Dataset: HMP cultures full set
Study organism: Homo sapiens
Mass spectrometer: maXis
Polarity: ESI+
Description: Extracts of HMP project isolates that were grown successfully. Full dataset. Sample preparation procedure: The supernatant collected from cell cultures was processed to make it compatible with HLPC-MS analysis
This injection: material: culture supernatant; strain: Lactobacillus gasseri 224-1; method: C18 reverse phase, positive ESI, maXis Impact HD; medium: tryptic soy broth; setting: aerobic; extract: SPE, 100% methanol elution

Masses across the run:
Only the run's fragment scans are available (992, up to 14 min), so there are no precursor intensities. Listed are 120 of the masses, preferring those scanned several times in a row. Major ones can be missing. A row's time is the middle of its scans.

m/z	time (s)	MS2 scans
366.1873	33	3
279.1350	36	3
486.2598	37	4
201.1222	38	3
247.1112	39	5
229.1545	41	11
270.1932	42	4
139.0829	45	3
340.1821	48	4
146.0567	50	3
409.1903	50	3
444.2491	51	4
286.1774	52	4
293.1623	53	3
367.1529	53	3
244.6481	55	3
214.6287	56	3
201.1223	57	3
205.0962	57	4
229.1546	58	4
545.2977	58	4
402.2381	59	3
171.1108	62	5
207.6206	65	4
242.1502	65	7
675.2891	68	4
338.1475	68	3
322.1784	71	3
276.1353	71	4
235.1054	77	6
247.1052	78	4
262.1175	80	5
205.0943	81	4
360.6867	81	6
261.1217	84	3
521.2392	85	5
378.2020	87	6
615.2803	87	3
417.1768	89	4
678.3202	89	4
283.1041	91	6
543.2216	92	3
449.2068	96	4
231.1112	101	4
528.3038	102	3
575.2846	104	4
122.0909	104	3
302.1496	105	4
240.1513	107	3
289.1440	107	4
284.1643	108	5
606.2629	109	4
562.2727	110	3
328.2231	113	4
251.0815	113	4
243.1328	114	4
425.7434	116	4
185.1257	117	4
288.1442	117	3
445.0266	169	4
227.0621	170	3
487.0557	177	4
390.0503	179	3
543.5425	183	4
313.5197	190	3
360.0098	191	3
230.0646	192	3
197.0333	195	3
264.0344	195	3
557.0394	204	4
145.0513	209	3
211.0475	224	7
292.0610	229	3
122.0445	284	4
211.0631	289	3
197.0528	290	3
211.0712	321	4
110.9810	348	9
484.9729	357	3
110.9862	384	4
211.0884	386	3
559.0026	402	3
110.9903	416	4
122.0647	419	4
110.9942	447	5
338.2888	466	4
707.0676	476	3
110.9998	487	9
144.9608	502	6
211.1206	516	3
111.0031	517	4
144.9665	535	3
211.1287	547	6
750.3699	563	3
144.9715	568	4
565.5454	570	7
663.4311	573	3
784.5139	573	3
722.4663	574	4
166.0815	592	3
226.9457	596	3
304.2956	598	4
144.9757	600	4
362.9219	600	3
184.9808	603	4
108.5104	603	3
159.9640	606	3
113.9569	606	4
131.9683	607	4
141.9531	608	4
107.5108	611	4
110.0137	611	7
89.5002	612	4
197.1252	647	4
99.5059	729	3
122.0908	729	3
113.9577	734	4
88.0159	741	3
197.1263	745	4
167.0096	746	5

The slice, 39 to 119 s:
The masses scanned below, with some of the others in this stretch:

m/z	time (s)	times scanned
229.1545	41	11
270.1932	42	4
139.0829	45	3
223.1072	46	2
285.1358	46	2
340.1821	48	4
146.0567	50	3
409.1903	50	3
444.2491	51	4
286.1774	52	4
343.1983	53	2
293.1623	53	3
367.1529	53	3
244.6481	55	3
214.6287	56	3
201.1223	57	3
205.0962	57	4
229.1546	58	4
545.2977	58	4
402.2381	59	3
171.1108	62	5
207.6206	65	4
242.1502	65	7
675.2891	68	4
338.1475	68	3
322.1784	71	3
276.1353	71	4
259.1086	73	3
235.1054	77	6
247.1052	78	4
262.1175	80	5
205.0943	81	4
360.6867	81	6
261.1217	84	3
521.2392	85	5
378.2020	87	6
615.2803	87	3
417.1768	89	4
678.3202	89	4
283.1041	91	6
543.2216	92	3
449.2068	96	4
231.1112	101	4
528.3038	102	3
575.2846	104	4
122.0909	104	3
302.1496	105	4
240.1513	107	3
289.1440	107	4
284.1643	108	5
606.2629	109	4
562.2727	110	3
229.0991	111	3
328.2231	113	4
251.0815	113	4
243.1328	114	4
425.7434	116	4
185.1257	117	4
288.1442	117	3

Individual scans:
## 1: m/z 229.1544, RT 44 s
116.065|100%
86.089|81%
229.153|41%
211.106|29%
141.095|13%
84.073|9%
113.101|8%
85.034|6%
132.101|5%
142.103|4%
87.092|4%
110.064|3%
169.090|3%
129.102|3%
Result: Ion formula probably C11H21N2O3+. A better scan would help confirm this. Much of the strong signal is not assigned to this ion.

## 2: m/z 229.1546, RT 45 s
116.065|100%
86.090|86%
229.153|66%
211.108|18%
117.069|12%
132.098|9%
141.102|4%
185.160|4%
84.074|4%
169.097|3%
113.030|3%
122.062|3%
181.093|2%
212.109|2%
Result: Composition C11H21N2O3+; not identified further. A better scan would help confirm this. Much of the strong signal is not assigned to this ion.

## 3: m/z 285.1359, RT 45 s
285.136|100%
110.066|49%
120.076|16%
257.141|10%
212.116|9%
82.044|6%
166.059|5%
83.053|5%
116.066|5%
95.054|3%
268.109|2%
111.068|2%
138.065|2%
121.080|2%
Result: Neutral losses: CO to 257.141. Ion formula probably C15H17N4O2+. A better scan would help confirm this.

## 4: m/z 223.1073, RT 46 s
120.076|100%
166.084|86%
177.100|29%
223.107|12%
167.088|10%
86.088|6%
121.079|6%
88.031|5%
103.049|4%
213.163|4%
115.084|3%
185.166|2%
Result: Composition C11H15N2O3+; not identified further. A better scan would help confirm this. Much of the strong signal is not assigned to this ion.

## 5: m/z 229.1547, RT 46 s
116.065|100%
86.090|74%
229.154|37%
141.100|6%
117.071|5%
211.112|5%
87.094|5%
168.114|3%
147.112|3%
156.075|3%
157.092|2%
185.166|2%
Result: Composition C11H21N2O3+; not identified further. A better scan would help confirm this. Much of the strong signal is not assigned to this ion.

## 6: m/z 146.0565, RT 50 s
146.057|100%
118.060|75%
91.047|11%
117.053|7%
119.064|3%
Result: Candidate ion formulas, none certain: C4H8N3O3+, score 0.10.

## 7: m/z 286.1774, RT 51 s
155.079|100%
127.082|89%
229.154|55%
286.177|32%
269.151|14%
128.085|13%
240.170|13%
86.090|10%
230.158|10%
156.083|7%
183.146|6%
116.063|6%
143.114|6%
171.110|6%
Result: Neutral losses: NH3 to 269.151, CH2O2 to 240.170. Composition C13H24N3O4+; not identified further. A better scan would help confirm this. Much of the strong signal is not assigned to this ion.

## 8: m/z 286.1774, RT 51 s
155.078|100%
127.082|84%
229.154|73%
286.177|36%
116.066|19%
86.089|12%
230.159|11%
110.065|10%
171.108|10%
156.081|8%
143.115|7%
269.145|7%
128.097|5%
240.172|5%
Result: Composition C13H24N3O4+; not identified further. A better scan would help confirm this. Much of the strong signal is not assigned to this ion.

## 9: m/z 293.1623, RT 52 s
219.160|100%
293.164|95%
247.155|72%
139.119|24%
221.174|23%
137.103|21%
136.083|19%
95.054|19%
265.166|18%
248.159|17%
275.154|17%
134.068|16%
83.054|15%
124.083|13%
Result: Neutral losses: CO to 265.166, CH2O2 to 247.155, C2H2O3 to 219.160. Candidate ion formulas, none certain: C14H21N4O3+, score 0.29.

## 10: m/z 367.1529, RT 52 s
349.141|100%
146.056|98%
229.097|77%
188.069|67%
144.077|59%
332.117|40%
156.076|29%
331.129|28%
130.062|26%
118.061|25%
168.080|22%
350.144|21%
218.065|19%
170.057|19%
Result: Neutral losses: H2O to 349.141, H2O + NH3 to 332.117. Fragments: 349.141 C17H21N2O6+, 229.097 C13H13N2O2+, 188.069 C11H10NO2+. [M+H]+ of C17H22N2O7; probably 1-beta-D-Glucopyranosyl-L-tryptophan, NC(Cc1cn(C2OC(CO)C(O)C(O)C2O)c2ccccc12)C(=O)O or a near isomer.
Possible structures for C17H22N2O7 [M+H]+ (probability): 1-beta-D-Glucopyranosyl-L-tryptophan, NC(Cc1cn(C2OC(CO)C(O)C(O)C2O)c2ccccc12)C(=O)O 0.19; Tryptophan 2-C-mannoside, NC(Cc1c(C2OC(CO)C(O)C(O)C2O)[nH]c2ccccc12)C(=O)O 0.11; not listed 0.70

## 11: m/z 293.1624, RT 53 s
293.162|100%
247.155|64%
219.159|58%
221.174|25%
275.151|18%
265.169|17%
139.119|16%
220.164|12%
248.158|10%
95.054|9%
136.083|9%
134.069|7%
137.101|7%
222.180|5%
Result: Neutral losses: H2O to 275.151, CH2O2 to 247.155. Ion formula probably C14H21N4O3+. A better scan would help confirm this.

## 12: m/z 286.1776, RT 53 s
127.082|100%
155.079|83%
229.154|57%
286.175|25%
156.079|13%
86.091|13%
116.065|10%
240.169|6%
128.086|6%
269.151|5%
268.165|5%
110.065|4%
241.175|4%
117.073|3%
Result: Ion formula probably C13H24N3O4+. A better scan would help confirm this. Much of the strong signal is not assigned to this ion.

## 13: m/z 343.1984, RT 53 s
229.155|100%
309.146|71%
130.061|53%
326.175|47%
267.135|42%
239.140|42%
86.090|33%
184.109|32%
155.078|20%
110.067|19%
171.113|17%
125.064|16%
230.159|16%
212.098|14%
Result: Candidate ion formulas, none certain: C15H27N4O5+, score 0.47.

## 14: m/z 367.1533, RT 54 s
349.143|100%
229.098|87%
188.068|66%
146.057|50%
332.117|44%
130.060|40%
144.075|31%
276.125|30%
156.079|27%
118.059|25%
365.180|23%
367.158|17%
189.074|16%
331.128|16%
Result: Neutral losses: H2O to 349.143, H2O + NH3 to 332.117. Fragment formulas: 331.128 C17H19N2O5+, 229.098 C13H13N2O2+, 189.074 C8H13O5+. Composition C17H23N2O7+; not identified further.

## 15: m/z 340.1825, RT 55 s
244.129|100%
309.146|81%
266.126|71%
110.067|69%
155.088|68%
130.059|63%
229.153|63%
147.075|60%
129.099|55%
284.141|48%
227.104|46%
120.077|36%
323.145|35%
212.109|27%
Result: Small ions: 147.075 C5H11N2O3+.

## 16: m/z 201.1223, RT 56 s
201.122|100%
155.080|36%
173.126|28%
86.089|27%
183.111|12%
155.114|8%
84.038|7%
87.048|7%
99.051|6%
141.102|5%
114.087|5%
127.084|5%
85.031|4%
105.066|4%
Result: Neutral losses: H2O to 183.111, CO to 173.126, C2H6O to 155.080, C2H4O2 to 141.102. Ion formula probably C9H17N2O3+. A better scan would help confirm this.

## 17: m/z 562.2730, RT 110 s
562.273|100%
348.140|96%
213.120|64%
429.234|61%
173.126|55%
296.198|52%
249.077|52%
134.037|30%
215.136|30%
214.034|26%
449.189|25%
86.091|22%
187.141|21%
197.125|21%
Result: Likely formula C23H39N5O11 ([M+H]+, ion C23H40N5O11+). A better scan would help confirm this.

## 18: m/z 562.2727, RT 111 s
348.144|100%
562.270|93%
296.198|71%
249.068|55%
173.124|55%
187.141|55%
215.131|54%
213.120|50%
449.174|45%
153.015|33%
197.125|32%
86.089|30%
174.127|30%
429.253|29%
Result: Likely formula C23H39N5O11 ([M+H]+, ion C23H40N5O11+). Likely class: Carboxylic acids and derivatives. A better scan would help confirm this.

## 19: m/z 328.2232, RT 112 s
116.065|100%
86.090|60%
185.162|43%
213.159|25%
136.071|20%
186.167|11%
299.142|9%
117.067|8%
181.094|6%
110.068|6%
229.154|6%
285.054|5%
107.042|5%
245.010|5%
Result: Composition C16H30N3O4+; not identified further. A better scan would help confirm this. Much of the strong signal is not assigned to this ion.

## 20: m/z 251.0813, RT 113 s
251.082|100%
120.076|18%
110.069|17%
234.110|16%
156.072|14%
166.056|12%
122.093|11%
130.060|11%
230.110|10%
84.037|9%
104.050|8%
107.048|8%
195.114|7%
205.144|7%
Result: Composition C10H16N2NaO2S+; not identified further. This ion alone may not settle the call.

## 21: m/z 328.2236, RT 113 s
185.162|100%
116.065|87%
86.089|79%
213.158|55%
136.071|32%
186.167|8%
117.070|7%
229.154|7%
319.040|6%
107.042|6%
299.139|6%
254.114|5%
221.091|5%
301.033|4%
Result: Composition C16H30N3O4+; not identified further. A better scan would help confirm this.

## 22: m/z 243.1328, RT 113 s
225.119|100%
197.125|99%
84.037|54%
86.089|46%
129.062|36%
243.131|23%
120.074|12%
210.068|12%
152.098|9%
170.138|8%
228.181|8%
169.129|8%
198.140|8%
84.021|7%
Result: Composition C11H19N2O4+; not identified further. A better scan would help confirm this.

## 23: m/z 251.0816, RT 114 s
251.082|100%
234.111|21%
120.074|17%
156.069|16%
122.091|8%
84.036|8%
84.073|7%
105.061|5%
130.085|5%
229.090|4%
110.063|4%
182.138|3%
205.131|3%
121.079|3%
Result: Composition C10H16N2NaO2S+; not identified further. This ion alone may not settle the call.

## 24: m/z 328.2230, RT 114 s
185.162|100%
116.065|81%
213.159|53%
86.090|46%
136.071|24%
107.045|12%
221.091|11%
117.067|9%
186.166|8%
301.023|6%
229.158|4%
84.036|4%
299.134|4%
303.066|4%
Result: Composition C16H30N3O4+; not identified further. A better scan would help confirm this.

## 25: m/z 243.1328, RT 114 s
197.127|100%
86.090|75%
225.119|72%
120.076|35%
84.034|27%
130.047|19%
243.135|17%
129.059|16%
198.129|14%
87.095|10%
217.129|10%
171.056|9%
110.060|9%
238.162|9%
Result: Neutral losses: CH2O2 to 197.127. Composition C11H19N2O4+; not identified further. A better scan would help confirm this.

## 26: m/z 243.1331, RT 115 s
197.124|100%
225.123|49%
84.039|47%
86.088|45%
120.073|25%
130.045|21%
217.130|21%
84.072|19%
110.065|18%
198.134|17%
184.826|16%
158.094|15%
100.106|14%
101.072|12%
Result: Neutral losses: H2O to 225.123. Ion formula probably C11H19N2O4+. Much of the strong signal is not assigned to this ion.

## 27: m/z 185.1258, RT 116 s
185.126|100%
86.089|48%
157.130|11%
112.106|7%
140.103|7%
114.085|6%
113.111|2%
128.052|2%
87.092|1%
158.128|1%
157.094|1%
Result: Neutral losses: CO to 157.130, CH3NO to 140.103.

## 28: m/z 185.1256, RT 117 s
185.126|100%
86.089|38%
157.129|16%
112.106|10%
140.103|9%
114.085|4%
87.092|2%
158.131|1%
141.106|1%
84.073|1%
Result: Neutral losses: CO to 157.129, CH3NO to 140.103.

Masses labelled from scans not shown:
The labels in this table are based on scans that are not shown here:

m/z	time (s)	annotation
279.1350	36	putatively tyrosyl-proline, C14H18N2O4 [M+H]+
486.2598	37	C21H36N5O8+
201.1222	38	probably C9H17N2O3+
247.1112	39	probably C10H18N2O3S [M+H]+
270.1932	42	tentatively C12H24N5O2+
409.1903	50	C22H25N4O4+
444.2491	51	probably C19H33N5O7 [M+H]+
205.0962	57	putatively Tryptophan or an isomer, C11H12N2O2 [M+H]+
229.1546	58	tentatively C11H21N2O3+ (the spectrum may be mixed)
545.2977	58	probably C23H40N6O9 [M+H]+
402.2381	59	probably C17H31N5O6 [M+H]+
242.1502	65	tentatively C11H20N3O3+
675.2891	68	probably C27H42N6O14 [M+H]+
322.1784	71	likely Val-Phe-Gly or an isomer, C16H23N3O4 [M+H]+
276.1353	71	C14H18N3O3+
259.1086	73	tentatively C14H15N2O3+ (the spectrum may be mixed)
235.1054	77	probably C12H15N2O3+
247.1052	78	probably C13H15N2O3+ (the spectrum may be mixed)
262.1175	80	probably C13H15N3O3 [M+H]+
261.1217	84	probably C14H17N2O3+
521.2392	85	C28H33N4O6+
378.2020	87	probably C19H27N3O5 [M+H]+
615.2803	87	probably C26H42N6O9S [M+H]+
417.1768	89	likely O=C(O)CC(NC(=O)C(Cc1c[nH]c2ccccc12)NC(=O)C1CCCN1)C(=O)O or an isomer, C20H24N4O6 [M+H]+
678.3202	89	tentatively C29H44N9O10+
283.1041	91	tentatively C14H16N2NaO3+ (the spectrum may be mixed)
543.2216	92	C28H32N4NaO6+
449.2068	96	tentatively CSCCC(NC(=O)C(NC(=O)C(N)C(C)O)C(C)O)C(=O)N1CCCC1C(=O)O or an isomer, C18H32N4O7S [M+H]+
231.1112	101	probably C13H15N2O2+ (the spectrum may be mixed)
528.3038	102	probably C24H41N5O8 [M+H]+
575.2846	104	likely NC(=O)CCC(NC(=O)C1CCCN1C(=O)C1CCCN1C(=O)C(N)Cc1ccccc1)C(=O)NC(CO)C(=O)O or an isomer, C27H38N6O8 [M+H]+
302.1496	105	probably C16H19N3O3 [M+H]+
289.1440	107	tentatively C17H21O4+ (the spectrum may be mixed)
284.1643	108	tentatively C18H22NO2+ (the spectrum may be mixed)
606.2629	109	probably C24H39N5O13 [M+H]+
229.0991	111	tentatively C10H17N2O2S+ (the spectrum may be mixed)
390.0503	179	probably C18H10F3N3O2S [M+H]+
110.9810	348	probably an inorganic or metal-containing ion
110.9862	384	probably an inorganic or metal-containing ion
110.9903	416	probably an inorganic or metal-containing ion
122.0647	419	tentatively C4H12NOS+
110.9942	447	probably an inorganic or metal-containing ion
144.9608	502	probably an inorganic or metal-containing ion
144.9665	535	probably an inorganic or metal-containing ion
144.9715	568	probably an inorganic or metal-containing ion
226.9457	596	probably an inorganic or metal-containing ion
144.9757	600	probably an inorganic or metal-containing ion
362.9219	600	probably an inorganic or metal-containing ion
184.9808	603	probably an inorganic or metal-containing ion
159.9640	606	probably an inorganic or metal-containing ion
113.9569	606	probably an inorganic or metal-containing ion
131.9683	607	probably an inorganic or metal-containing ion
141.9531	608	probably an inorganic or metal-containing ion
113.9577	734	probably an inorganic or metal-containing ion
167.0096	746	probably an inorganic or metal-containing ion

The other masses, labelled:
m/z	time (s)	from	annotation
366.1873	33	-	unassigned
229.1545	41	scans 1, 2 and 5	tentatively C11H21N2O3+ (the spectrum may be mixed)
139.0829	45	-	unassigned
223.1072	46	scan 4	probably C11H15N2O3+ (the spectrum may be mixed)
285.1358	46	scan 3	tentatively C15H17N4O2+
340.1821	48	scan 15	unassigned
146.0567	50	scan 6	unassigned
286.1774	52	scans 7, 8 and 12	probably C13H24N3O4+ (the spectrum may be mixed)
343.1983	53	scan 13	unassigned
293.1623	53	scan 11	tentatively C14H21N4O3+
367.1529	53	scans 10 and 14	likely 1-beta-D-Glucopyranosyl-L-tryptophan or an isomer, C17H22N2O7 [M+H]+
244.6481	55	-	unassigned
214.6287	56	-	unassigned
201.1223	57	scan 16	tentatively C9H17N2O3+
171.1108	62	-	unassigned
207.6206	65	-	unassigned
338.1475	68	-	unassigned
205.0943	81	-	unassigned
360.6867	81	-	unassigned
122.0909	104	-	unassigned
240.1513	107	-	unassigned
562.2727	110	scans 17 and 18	probably C23H39N5O11 [M+H]+
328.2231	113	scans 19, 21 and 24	probably C16H30N3O4+ (the spectrum may be mixed)
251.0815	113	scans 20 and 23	probably C10H16N2NaO2S+
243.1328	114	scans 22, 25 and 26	probably C11H19N2O4+
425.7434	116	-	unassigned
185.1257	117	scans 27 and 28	unassigned
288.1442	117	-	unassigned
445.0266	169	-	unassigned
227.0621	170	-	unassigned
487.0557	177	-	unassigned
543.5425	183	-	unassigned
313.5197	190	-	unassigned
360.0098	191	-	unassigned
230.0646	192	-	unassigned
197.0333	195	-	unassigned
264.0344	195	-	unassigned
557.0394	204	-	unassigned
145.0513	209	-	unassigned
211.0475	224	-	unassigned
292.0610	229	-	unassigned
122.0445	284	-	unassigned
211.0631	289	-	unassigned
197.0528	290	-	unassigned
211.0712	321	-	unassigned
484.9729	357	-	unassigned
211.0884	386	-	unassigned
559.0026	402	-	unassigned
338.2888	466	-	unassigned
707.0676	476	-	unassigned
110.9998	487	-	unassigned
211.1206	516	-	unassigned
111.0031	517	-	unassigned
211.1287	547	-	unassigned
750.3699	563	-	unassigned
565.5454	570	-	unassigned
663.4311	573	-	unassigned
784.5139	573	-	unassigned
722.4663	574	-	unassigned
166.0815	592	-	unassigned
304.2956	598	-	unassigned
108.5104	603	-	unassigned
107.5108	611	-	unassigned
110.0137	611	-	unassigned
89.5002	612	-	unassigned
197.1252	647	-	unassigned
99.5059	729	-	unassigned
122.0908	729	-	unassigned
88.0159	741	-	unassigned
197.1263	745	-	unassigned